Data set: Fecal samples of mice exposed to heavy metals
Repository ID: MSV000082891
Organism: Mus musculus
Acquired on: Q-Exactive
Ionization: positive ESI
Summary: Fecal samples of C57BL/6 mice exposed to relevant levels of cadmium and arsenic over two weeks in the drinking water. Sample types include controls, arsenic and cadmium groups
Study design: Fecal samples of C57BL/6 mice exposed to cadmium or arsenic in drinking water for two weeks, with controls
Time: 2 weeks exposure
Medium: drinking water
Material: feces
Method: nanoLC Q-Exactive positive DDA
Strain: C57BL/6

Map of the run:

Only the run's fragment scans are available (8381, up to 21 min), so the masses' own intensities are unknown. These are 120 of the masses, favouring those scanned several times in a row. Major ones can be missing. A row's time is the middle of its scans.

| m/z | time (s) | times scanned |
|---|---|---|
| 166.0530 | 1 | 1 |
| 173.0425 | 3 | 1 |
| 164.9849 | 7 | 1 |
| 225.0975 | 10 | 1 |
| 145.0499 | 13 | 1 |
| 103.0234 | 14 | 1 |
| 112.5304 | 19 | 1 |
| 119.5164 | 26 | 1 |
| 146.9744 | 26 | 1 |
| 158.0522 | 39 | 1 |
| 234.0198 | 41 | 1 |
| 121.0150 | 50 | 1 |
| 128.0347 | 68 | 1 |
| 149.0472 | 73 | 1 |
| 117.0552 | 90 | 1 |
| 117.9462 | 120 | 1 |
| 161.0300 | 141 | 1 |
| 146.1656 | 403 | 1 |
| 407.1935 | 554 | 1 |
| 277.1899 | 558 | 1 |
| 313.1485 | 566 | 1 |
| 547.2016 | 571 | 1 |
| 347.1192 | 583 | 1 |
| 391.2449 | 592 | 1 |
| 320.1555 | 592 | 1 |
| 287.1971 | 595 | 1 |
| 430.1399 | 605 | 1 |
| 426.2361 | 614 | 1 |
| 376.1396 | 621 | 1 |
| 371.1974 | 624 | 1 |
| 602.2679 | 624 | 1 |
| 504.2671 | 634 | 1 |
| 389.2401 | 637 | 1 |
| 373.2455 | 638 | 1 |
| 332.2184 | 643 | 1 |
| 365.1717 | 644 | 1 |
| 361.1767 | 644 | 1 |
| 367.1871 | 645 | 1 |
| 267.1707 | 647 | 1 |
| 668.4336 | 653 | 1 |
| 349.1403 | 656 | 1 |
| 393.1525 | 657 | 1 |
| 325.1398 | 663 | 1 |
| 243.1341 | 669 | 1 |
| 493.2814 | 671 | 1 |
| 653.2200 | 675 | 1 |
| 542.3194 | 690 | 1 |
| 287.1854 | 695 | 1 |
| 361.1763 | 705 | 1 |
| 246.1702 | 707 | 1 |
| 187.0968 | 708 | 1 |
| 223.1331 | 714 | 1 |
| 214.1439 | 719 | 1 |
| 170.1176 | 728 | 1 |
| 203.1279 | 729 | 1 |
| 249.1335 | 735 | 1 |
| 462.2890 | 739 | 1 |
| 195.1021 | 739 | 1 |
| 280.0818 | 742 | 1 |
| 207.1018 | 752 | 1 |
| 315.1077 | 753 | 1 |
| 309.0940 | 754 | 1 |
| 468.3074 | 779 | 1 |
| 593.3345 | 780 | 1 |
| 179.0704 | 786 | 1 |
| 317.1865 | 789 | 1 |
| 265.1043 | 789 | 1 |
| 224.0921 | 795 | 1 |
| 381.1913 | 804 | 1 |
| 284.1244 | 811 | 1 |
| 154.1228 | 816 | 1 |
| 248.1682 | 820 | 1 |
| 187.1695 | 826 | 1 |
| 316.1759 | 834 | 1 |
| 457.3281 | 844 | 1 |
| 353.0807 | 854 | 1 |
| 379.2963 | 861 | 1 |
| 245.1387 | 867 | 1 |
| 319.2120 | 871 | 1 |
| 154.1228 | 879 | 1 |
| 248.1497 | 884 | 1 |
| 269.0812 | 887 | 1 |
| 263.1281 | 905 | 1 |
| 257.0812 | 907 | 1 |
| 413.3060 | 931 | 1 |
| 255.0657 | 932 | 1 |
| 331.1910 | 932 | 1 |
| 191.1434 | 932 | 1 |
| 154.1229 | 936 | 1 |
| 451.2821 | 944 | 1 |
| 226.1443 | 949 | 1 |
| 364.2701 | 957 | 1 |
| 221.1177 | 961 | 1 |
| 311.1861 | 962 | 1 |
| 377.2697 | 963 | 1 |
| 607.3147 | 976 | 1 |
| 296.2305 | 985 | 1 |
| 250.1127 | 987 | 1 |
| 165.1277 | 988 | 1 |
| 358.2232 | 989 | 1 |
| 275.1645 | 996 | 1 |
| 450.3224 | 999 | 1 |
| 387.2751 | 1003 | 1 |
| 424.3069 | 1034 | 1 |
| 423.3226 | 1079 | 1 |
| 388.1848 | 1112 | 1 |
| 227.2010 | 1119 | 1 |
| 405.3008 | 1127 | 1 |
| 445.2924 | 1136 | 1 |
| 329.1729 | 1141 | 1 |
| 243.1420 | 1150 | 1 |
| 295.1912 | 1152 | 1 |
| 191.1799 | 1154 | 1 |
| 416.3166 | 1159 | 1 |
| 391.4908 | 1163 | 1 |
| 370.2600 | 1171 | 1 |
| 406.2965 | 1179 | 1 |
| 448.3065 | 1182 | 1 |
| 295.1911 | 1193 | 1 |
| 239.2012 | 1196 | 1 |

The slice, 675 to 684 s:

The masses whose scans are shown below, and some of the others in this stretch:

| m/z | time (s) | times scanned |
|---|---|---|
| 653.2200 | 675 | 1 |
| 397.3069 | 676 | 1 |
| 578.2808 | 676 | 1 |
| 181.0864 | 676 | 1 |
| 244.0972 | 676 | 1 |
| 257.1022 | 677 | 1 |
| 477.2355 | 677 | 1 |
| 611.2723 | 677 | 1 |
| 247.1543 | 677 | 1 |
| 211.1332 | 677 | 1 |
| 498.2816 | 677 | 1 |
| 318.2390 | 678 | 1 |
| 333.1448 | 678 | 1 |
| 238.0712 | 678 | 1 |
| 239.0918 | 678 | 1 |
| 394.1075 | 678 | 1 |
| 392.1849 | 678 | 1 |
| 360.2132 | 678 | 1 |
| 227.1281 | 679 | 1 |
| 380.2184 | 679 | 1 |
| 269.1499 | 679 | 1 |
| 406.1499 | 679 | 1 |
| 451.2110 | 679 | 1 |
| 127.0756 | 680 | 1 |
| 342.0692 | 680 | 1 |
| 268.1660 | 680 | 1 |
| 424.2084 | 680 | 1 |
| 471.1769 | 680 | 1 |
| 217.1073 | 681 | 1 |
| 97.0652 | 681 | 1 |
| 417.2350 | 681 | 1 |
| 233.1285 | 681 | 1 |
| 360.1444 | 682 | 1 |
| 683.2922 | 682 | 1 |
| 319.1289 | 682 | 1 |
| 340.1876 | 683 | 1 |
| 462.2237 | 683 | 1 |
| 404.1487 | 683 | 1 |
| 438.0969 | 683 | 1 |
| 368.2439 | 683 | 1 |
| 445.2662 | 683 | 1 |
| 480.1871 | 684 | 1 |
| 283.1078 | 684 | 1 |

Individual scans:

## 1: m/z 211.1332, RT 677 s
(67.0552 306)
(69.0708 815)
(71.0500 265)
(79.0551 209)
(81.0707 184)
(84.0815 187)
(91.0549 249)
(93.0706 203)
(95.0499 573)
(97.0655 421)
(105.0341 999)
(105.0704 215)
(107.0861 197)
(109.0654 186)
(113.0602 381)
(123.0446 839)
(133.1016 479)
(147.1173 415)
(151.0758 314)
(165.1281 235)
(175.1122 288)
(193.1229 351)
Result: Mass differences fit H2O to 193.1229, 2 H2O to 175.1122, CH2O2 to 165.1281, CH2O2 + H2O to 147.1173. By mass alone: 165.1281 C11H17O+, 147.1173 C11H15+, 133.1016 C10H13+, 123.0446 C7H7O2+, 113.0602 C6H9O2+, 109.0654 C7H9O+, 107.0861 C8H11+, 105.0704 C8H9+, 97.0655 C6H9O+, 95.0499 C6H7O+, 93.0706 C7H9+, 91.0549 C7H7+, 81.0707 C6H9+, 79.0551 C6H7+, 71.0500 C4H7O+, 69.0708 C5H9+, 67.0552 C5H7+. Possible markers: 91.0549 (benzyl or tropylium). No confident formula. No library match.

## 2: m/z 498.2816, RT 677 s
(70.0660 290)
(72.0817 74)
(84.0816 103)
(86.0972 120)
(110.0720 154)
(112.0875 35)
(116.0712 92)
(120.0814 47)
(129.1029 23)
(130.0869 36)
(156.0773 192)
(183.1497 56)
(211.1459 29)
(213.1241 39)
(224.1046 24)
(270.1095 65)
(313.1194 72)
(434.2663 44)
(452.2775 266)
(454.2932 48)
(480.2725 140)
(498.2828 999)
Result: Mass differences fit H2O to 480.2725, CO2 to 454.2932, CH2O2 to 452.2775, CH2O2 + H2O to 434.2663. Formula candidates: C24H40N3O8+ 0.85. Top candidate: [M+H]+ of C24H39N3O8. Under C24H40N3O8+: assigned ions: 480.2725 C24H38N3O7+, 454.2932 C23H40N3O6+, 452.2775 C23H38N3O6+, 434.2663 C23H36N3O5+, 270.1095 C11H16N3O5+, 224.1046 C10H14N3O3+, 213.1241 C10H17N2O3+, 211.1459 C11H19N2O2+, 183.1497 C10H19N2O+, 156.0773 C6H10N3O2+, 130.0869 C6H12NO2+, 129.1029 C6H13N2O+, 120.0814 C8H10N+, 116.0712 C5H10NO2+, 112.0875 C5H10N3+, 110.0720 C5H8N3+, 86.0972 C5H12N+, 84.0816 C5H10N+, 72.0817 C4H10N+, 70.0660 C4H8N+. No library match.

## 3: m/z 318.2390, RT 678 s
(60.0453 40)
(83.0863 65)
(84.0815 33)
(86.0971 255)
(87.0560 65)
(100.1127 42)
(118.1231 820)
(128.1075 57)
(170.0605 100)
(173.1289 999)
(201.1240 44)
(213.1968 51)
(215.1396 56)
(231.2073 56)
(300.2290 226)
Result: Likely formula C15H31N3O4 ([M+H]+, ion C15H32N3O4+). Confidence 0.87.
Peaks: m/z 300.2290 C15H30N3O3+ loss of H2O; m/z 231.2073 C12H27N2O2+ loss of C3H5NO2; m/z 215.1396 C10H19N2O3+; m/z 213.1968 C12H25N2O+; m/z 201.1240 C9H17N2O3+; m/z 173.1289 C8H17N2O2+; m/z 128.1075 C7H14NO+; m/z 118.1231 C6H16NO+; m/z 100.1127 C6H14N+; m/z 87.0560 C3H7N2O+; m/z 86.0971 C5H12N+; m/z 83.0863 C6H11+; m/z 60.0453 C2H6NO+

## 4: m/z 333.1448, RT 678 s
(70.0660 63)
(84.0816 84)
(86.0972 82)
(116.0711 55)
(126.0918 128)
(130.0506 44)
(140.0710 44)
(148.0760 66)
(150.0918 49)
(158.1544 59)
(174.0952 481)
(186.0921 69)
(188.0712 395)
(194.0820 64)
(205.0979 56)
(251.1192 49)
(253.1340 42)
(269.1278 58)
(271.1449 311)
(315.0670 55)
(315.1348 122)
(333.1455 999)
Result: Likely formula C17H20N2O5 ([M+H]+, ion C17H21N2O5+). Confidence 0.81.
Chance of each structure for C17H20N2O5 [M+H]+: O=C(O)CCCCC(=O)NC(Cc1c[nH]c2ccccc12)C(=O)O (in silico) (0.11); other (0.89)
Peaks: m/z 333.1455 C17H21N2O5+ (precursor); m/z 315.1348 C17H19N2O4+ loss of H2O; m/z 271.1449 C16H19N2O2+ loss of CH2O3; m/z 269.1278 C13H19NO5+•; m/z 253.1340 C16H17N2O+ loss of CH4O4; m/z 251.1192 C16H15N2O+; m/z 205.0979 C11H13N2O2+; m/z 194.0820 C10H12NO3+; m/z 188.0712 C11H10NO2+; m/z 186.0921 C12H12NO+; m/z 150.0918 C9H12NO+; m/z 148.0760 C9H10NO+; m/z 140.0710 C7H10NO2+; m/z 130.0506 C5H8NO3+; m/z 126.0918 C7H12NO+; m/z 116.0711 C5H10NO2+; m/z 86.0972 C5H12N+; m/z 84.0816 C5H10N+; m/z 70.0660 C4H8N+

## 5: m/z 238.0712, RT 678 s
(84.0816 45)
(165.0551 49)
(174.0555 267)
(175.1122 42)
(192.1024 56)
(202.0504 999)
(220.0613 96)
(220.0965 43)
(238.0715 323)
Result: Composition C11H12NO5+; not identified further. Confidence 0.94.
Peaks: m/z 238.0715 C11H12NO5+ (precursor); m/z 220.0613 C11H10NO4+ loss of H2O; m/z 202.0504 C11H8NO3+ loss of 2 H2O; m/z 174.0555 C10H8NO2+ loss of CH2O2 + H2O; m/z 165.0551 C9H9O3+ loss of C2H3NO2

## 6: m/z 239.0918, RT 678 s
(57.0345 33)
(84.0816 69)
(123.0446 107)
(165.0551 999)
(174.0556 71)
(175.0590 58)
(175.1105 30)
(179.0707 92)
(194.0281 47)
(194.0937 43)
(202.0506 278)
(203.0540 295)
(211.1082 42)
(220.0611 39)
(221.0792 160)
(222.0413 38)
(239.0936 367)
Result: Likely formula C12H14O5 ([M+H]+, ion C12H15O5+). Confidence 0.84.
Peaks: m/z 239.0936 C12H15O5+ (precursor); m/z 179.0707 C10H11O3+ loss of C2H4O2; m/z 165.0551 C9H9O3+ loss of C3H6O2; m/z 123.0446 C7H7O2+

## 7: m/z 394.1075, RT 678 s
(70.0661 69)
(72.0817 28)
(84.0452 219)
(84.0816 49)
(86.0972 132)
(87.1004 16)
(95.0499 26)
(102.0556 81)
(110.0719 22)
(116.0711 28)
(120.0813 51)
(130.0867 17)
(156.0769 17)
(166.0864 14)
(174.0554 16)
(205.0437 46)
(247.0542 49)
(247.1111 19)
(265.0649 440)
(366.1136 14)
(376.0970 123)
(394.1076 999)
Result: Tentative composition C17H20N3O6S+. Confidence 0.56.
Peaks: m/z 394.1076 C17H20N3O6S+ (precursor); m/z 376.0970 C17H18N3O5S+ loss of H2O; m/z 265.0649 C12H13N2O3S+; m/z 247.0542 C12H11N2O2S+; m/z 205.0437 C10H9N2OS+; m/z 120.0813 C8H10N+; m/z 116.0711 C5H10NO2+; m/z 110.0719 C5H8N3+; m/z 102.0556 C4H8NO2+; m/z 95.0499 C6H7O+; m/z 86.0972 C5H12N+; m/z 84.0816 C5H10N+; m/z 84.0452 C4H6NO+; m/z 72.0817 C4H10N+; m/z 70.0661 C4H8N+

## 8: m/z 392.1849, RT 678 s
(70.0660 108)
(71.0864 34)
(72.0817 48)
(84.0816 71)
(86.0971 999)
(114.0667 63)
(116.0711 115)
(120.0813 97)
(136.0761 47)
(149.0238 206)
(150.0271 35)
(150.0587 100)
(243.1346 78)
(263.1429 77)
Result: Tentative composition C16H30N3O6S+. Confidence 0.78.
Peaks: m/z 263.1429 C11H23N2O3S+; m/z 243.1346 C11H19N2O4+; m/z 150.0587 C5H12NO2S+; m/z 149.0238 C8H5O3+; m/z 136.0761 C8H10NO+; m/z 120.0813 C8H10N+; m/z 116.0711 C5H10NO2+; m/z 114.0667 C4H8N3O+; m/z 86.0971 C5H12N+; m/z 84.0816 C5H10N+; m/z 72.0817 C4H10N+; m/z 70.0660 C4H8N+

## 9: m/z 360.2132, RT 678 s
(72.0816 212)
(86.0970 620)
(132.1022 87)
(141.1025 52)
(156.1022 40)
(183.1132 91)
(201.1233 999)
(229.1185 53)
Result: Composition C16H30N3O6+; not identified further.

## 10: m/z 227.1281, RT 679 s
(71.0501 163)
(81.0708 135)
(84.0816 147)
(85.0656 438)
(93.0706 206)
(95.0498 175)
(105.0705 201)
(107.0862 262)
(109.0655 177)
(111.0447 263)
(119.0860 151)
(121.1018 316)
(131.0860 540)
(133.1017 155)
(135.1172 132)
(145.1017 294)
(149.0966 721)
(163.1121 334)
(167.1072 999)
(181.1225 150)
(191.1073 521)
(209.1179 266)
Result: Mass differences fit H2O to 209.1179, 2 H2O to 191.1073, C2H4O2 to 167.1072, CH2O2 + H2O to 163.1121. By mass alone: 149.0966 C10H13O+, 135.1172 C10H15+, 133.1017 C10H13+, 121.1018 C9H13+, 119.0860 C9H11+, 111.0447 C6H7O2+, 109.0655 C7H9O+, 107.0862 C8H11+, 105.0705 C8H9+, 95.0498 C6H7O+, 93.0706 C7H9+, 85.0656 C5H9O+, 84.0816 C5H10N+, 81.0708 C6H9+, 71.0501 C4H7O+. No confident formula. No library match.

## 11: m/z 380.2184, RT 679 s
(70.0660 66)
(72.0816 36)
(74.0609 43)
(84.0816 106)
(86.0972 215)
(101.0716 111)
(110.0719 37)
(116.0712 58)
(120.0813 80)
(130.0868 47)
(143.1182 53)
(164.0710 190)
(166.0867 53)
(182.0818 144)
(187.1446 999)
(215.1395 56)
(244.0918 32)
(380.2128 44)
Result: Likely formula C19H29N3O5 ([M+H]+, ion C19H30N3O5+). Confidence 0.96.
Chance of each structure for C19H29N3O5 [M+H]+: Thr-Ile-Phe, CCC(C)C(NC(=O)C(N)C(C)O)C(=O)NC(Cc1ccccc1)C(=O)O (0.44); Thr-Leu-Phe, CC(C)CC(NC(=O)C(N)C(C)O)C(=O)NC(Cc1ccccc1)C(=O)O (0.07); other (0.49)
Peaks: m/z 215.1395 C10H19N2O3+; m/z 187.1446 C9H19N2O2+; m/z 182.0818 C9H12NO3+; m/z 166.0867 C9H12NO2+; m/z 164.0710 C9H10NO2+; m/z 143.1182 C7H15N2O+; m/z 130.0868 C6H12NO2+; m/z 120.0813 C8H10N+; m/z 116.0712 C5H10NO2+; m/z 101.0716 C4H9N2O+; m/z 86.0972 C5H12N+; m/z 84.0816 C5H10N+; m/z 74.0609 C3H8NO+; m/z 70.0660 C4H8N+

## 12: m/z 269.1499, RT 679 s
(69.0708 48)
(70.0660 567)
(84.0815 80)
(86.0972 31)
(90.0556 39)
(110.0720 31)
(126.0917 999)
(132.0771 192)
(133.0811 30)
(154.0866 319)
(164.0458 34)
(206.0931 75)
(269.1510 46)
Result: Likely formula C13H20N2O4 ([M+H]+, ion C13H21N2O4+). Confidence 0.98.
Chance of each structure for C13H20N2O4 [M+H]+: CCC(=O)N1CCCC1C(=O)N1CCCC1C(=O)O (in silico) (0.18); other (0.82)
Peaks: m/z 269.1510 C13H21N2O4+ (precursor); m/z 154.0866 C8H12NO2+; m/z 126.0917 C7H12NO+; m/z 84.0815 C5H10N+; m/z 70.0660 C4H8N+; m/z 69.0708 C5H9+

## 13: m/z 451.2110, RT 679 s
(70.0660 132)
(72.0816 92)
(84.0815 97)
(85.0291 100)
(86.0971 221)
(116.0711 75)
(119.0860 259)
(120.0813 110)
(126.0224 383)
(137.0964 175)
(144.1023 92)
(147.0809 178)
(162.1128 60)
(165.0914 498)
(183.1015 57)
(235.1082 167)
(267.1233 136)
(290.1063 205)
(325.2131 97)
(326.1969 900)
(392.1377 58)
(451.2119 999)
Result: By mass alone: 120.0813 C8H10N+, 119.0860 C9H11+, 116.0711 C5H10NO2+, 86.0971 C5H12N+, 85.0291 C4H5O2+, 84.0815 C5H10N+, 72.0816 C4H10N+, 70.0660 C4H8N+. Possible markers: 86.0971 (leucine or isoleucine immonium). Formula candidates: C19H35N2O8S+ 0.13. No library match.

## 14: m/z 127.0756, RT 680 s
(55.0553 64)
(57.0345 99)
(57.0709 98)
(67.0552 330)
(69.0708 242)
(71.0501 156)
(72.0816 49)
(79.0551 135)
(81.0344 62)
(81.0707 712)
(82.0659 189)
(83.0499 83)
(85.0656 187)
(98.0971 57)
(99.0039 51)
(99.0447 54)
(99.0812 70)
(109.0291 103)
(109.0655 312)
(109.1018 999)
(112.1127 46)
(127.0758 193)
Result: Likely formula C7H10O2 ([M+H]+, ion C7H11O2+). Confidence 0.87.
Peaks: m/z 127.0758 C7H11O2+ (precursor); m/z 109.0655 C7H9O+ loss of H2O; m/z 99.0812 C6H11O+ loss of CO; m/z 99.0447 C5H7O2+ loss of C2H4; m/z 85.0656 C5H9O+ loss of C2H2O; m/z 83.0499 C5H7O+ loss of C2H4O; m/z 81.0707 C6H9+ loss of CH2O2; m/z 81.0344 C5H5O+ loss of C2H6O; m/z 79.0551 C6H7+ loss of CH4O2; m/z 71.0501 C4H7O+ loss of C3H4O; m/z 69.0708 C5H9+ loss of C2H2O2; m/z 67.0552 C5H7+ loss of C2H4O2; m/z 57.0709 C4H9+ loss of C3H2O2; m/z 57.0345 C3H5O+ loss of C4H6O; m/z 55.0553 C4H7+ loss of C3H4O2

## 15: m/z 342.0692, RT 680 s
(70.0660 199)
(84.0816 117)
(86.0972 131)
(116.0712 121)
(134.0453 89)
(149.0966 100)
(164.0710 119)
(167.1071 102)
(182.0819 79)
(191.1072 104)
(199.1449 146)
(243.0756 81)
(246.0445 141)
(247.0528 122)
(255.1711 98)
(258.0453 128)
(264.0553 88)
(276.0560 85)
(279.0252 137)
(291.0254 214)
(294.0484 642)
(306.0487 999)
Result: Mass differences fit 2 H2O to 306.0487. By mass alone: 116.0712 C5H10NO2+, 86.0972 C5H12N+, 84.0816 C5H10N+, 70.0660 C4H8N+. Possible markers: 70.0660 (proline immonium). Formula candidates: C11H20NO7S2+ 0.11. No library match.

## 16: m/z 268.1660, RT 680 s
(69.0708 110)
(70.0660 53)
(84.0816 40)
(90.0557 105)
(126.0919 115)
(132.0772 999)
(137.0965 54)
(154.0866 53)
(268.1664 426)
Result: Likely formula C13H21N3O3 ([M+H]+, ion C13H22N3O3+). Confidence 0.74.
Peaks: m/z 268.1664 C13H22N3O3+ (precursor); m/z 154.0866 C8H12NO2+; m/z 137.0965 C9H13O+; m/z 132.0772 C4H10N3O2+; m/z 126.0919 C7H12NO+; m/z 90.0557 C3H8NO2+; m/z 70.0660 C4H8N+; m/z 69.0708 C5H9+

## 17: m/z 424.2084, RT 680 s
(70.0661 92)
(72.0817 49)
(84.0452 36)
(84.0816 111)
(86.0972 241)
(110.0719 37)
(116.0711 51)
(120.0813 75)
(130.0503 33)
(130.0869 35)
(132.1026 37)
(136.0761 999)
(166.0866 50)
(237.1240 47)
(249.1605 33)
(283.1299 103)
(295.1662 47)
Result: Tentatively Tyr-Leu-Glu, CC(C)CC(NC(=O)C(N)Cc1ccc(O)cc1)C(=O)NC(CCC(=O)O)C(=O)O or a related isomer (C20H29N3O7, [M+H]+). Confidence 0.51.
Peaks: m/z 295.1662 C15H23N2O4+; m/z 283.1299 C13H19N2O5+; m/z 237.1240 C12H17N2O3+; m/z 166.0866 C9H12NO2+; m/z 136.0761 C8H10NO+; m/z 120.0813 C8H10N+; m/z 116.0711 C5H10NO2+; m/z 86.0972 C5H12N+; m/z 84.0816 C5H10N+; m/z 72.0817 C4H10N+; m/z 70.0661 C4H8N+

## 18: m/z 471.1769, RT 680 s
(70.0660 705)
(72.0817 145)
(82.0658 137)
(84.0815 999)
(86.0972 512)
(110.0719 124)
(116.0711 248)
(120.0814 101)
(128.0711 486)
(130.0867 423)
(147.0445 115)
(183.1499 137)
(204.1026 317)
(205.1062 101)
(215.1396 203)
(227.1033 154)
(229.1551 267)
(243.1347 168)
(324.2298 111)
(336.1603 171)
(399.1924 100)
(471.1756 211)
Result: Formula candidates: C24H27N2O8+ 0.55. Under C24H27N2O8+: fragment formulas: 399.1924 C22H27N2O5+, 336.1603 C21H22NO3+, 243.1347 C11H19N2O4+, 227.1033 C10H15N2O4+, 215.1396 C10H19N2O3+, 204.1026 C12H14NO2+, 183.1499 C10H19N2O+, 147.0445 C9H7O2+, 130.0867 C6H12NO2+, 128.0711 C6H10NO2+, 120.0814 C8H10N+, 116.0711 C5H10NO2+, 86.0972 C5H12N+, 84.0815 C5H10N+, 82.0658 C5H8N+, 72.0817 C4H10N+, 70.0660 C4H8N+. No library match.

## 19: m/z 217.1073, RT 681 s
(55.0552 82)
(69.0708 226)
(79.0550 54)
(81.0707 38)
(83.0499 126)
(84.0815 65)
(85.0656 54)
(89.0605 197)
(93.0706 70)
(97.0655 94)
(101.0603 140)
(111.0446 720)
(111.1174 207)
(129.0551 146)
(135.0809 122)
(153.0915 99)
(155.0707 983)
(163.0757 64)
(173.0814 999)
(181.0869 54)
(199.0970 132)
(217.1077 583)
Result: Likely formula C10H16O5 ([M+H]+, ion C10H17O5+). Confidence 0.78.
Chance of each structure: Lactone G (AA-DEG), O=C1CCCCC(=O)OCCOCCO1 as [M+H]+ (0.38); bis(2-hydroxyethyl) hexanedioate, O=C(CCCCC(=O)OCCO)OCCO as [M+H-H2O]+ (0.08); other (0.54)
Peaks: m/z 217.1077 C10H17O5+ (precursor); m/z 199.0970 C10H15O4+ loss of H2O; m/z 181.0869 C10H13O3+ loss of 2 H2O; m/z 173.0814 C8H13O4+ loss of C2H4O; m/z 163.0757 C10H11O2+ loss of 3 H2O; m/z 155.0707 C8H11O3+ loss of C2H6O2; m/z 153.0915 C9H13O2+ loss of CH2O2 + H2O; m/z 135.0809 C9H11O+; m/z 129.0551 C6H9O3+ loss of C4H8O2; m/z 111.1174 C8H15+; m/z 111.0446 C6H7O2+; m/z 101.0603 C5H9O2+; m/z 97.0655 C6H9O+; m/z 93.0706 C7H9+; m/z 89.0605 C4H9O2+; m/z 85.0656 C5H9O+; m/z 83.0499 C5H7O+; m/z 79.0550 C6H7+; m/z 69.0708 C5H9+; m/z 55.0552 C4H7+

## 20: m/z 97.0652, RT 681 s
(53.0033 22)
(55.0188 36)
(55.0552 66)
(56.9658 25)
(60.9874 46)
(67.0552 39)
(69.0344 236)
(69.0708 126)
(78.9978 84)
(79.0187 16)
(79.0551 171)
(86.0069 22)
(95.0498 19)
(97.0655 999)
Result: Composition C6H9O+; not identified further. Confidence 1.00.
Peaks: m/z 97.0655 C6H9O+ (precursor); m/z 79.0551 C6H7+ loss of H2O; m/z 69.0708 C5H9+ loss of CO; m/z 69.0344 C4H5O+ loss of C2H4; m/z 67.0552 C5H7+ loss of CH2O; m/z 55.0552 C4H7+ loss of C2H2O; m/z 55.0188 C3H3O+ loss of C3H6; m/z 53.0033 C3HO+ loss of C3H8

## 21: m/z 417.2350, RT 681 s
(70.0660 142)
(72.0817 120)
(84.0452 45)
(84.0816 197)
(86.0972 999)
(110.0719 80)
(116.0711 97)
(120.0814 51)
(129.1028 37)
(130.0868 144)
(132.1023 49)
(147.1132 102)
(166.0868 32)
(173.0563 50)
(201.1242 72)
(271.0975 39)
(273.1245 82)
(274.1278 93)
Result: Tentative composition C18H33N4O7+. Confidence 0.66.
Peaks: m/z 273.1245 C15H17N2O3+; m/z 201.1242 C9H17N2O3+; m/z 173.0563 C6H9N2O4+; m/z 147.1132 C6H15N2O2+; m/z 132.1023 C6H14NO2+; m/z 130.0868 C6H12NO2+; m/z 120.0814 C8H10N+; m/z 116.0711 C5H10NO2+; m/z 110.0719 C5H8N3+; m/z 86.0972 C5H12N+; m/z 84.0816 C5H10N+; m/z 84.0452 C4H6NO+; m/z 72.0817 C4H10N+; m/z 70.0660 C4H8N+

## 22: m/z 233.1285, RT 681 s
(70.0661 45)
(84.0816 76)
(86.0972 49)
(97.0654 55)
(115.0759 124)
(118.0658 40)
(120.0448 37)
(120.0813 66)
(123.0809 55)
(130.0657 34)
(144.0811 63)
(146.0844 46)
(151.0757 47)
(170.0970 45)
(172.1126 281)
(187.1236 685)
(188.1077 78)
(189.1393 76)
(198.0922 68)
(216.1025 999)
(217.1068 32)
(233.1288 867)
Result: Composition C13H17N2O2+; not identified further. Confidence 0.99.
Peaks: m/z 233.1288 C13H17N2O2+ (precursor); m/z 216.1025 C13H14NO2+ loss of NH3; m/z 198.0922 C13H12NO+ loss of H2O + NH3; m/z 189.1393 C12H17N2+ loss of CO2; m/z 188.1077 C12H14NO+ loss of CH3NO; m/z 187.1236 C12H15N2+ loss of CH2O2; m/z 172.1126 C12H14N+ loss of CH3NO2; m/z 170.0970 C12H12N+ loss of CH5NO2; m/z 151.0757 C9H11O2+ loss of C4H6N2; m/z 144.0811 C10H10N+ loss of C3H7NO2; m/z 123.0809 C8H11O+; m/z 120.0813 C8H10N+; m/z 115.0759 C6H11O2+; m/z 97.0654 C6H9O+; m/z 86.0972 C5H12N+; m/z 84.0816 C5H10N+; m/z 70.0661 C4H8N+

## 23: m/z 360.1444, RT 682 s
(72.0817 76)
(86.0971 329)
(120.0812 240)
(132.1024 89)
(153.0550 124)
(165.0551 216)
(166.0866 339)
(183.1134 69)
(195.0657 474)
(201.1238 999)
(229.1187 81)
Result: Likely formula C19H21NO6 ([M+H]+, ion C19H22NO6+). This scan alone may not settle the call. Confidence 0.77.
Peaks: m/z 195.0657 C10H11O4+; m/z 166.0866 C9H12NO2+; m/z 165.0551 C9H9O3+; m/z 153.0550 C8H9O3+; m/z 132.1024 C6H14NO2+; m/z 120.0812 C8H10N+; m/z 86.0971 C5H12N+; m/z 72.0817 C4H10N+

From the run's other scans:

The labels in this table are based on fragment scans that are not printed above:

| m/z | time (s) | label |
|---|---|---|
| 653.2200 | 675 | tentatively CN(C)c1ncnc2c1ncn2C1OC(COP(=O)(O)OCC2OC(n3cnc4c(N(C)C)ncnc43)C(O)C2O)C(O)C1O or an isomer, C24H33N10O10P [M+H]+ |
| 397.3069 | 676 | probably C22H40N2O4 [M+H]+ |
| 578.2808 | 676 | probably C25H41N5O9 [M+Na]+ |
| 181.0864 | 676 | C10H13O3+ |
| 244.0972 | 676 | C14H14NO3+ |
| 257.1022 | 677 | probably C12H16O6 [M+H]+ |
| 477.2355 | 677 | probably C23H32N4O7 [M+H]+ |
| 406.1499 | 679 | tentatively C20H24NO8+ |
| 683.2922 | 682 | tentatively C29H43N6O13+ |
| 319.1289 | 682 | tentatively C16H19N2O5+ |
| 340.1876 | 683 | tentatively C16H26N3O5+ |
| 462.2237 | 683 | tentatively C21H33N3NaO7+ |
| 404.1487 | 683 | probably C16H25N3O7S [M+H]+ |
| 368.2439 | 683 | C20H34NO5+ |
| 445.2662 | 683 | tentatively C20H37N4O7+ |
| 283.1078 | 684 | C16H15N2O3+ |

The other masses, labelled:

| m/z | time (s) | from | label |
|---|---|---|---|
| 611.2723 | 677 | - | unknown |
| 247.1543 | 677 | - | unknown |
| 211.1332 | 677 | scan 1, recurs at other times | unknown (perhaps background, or a peak's tail) |
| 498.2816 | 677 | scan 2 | unknown |
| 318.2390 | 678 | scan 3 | probably C15H31N3O4 [M+H]+ |
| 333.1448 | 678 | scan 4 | probably C17H20N2O5 [M+H]+ |
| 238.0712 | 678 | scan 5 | C11H12NO5+ |
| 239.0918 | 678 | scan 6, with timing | probably [M+H-H2O]+ of the molecule that gives 257.1022 (C12H16O6) |
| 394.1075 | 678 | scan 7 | tentatively C17H20N3O6S+ |
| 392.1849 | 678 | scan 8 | tentatively C16H30N3O6S+ |
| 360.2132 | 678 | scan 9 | probably C16H30N3O6+ |
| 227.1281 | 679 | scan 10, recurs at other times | unknown (perhaps background, or a peak's tail) |
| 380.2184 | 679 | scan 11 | probably C19H29N3O5 [M+H]+ |
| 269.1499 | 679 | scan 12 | probably C13H20N2O4 [M+H]+ |
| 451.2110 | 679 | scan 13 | unknown |
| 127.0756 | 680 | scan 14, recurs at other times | probably C7H10O2 [M+H]+ (perhaps background, or a peak's tail) |
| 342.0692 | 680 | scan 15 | unknown |
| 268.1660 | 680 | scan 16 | probably C13H21N3O3 [M+H]+ |
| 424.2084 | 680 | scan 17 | tentatively Tyr-Leu-Glu or an isomer, C20H29N3O7 [M+H]+ |
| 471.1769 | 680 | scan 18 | unknown |
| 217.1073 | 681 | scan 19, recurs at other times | probably C10H16O5 [M+H]+ (perhaps background, or a peak's tail) |
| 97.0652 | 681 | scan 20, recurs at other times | C6H9O+ (perhaps background, or a peak's tail) |
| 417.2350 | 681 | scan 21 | tentatively C18H33N4O7+ |
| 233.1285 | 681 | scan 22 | C13H17N2O2+ |
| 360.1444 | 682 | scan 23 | probably C19H21NO6 [M+H]+ |
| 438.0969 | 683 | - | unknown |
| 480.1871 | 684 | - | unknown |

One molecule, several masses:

- At 677 s, 2 masses probably come from one molecule, C12H16O6: 257.1022 [M+H]+ and 239.0918 [M+H-H2O]+.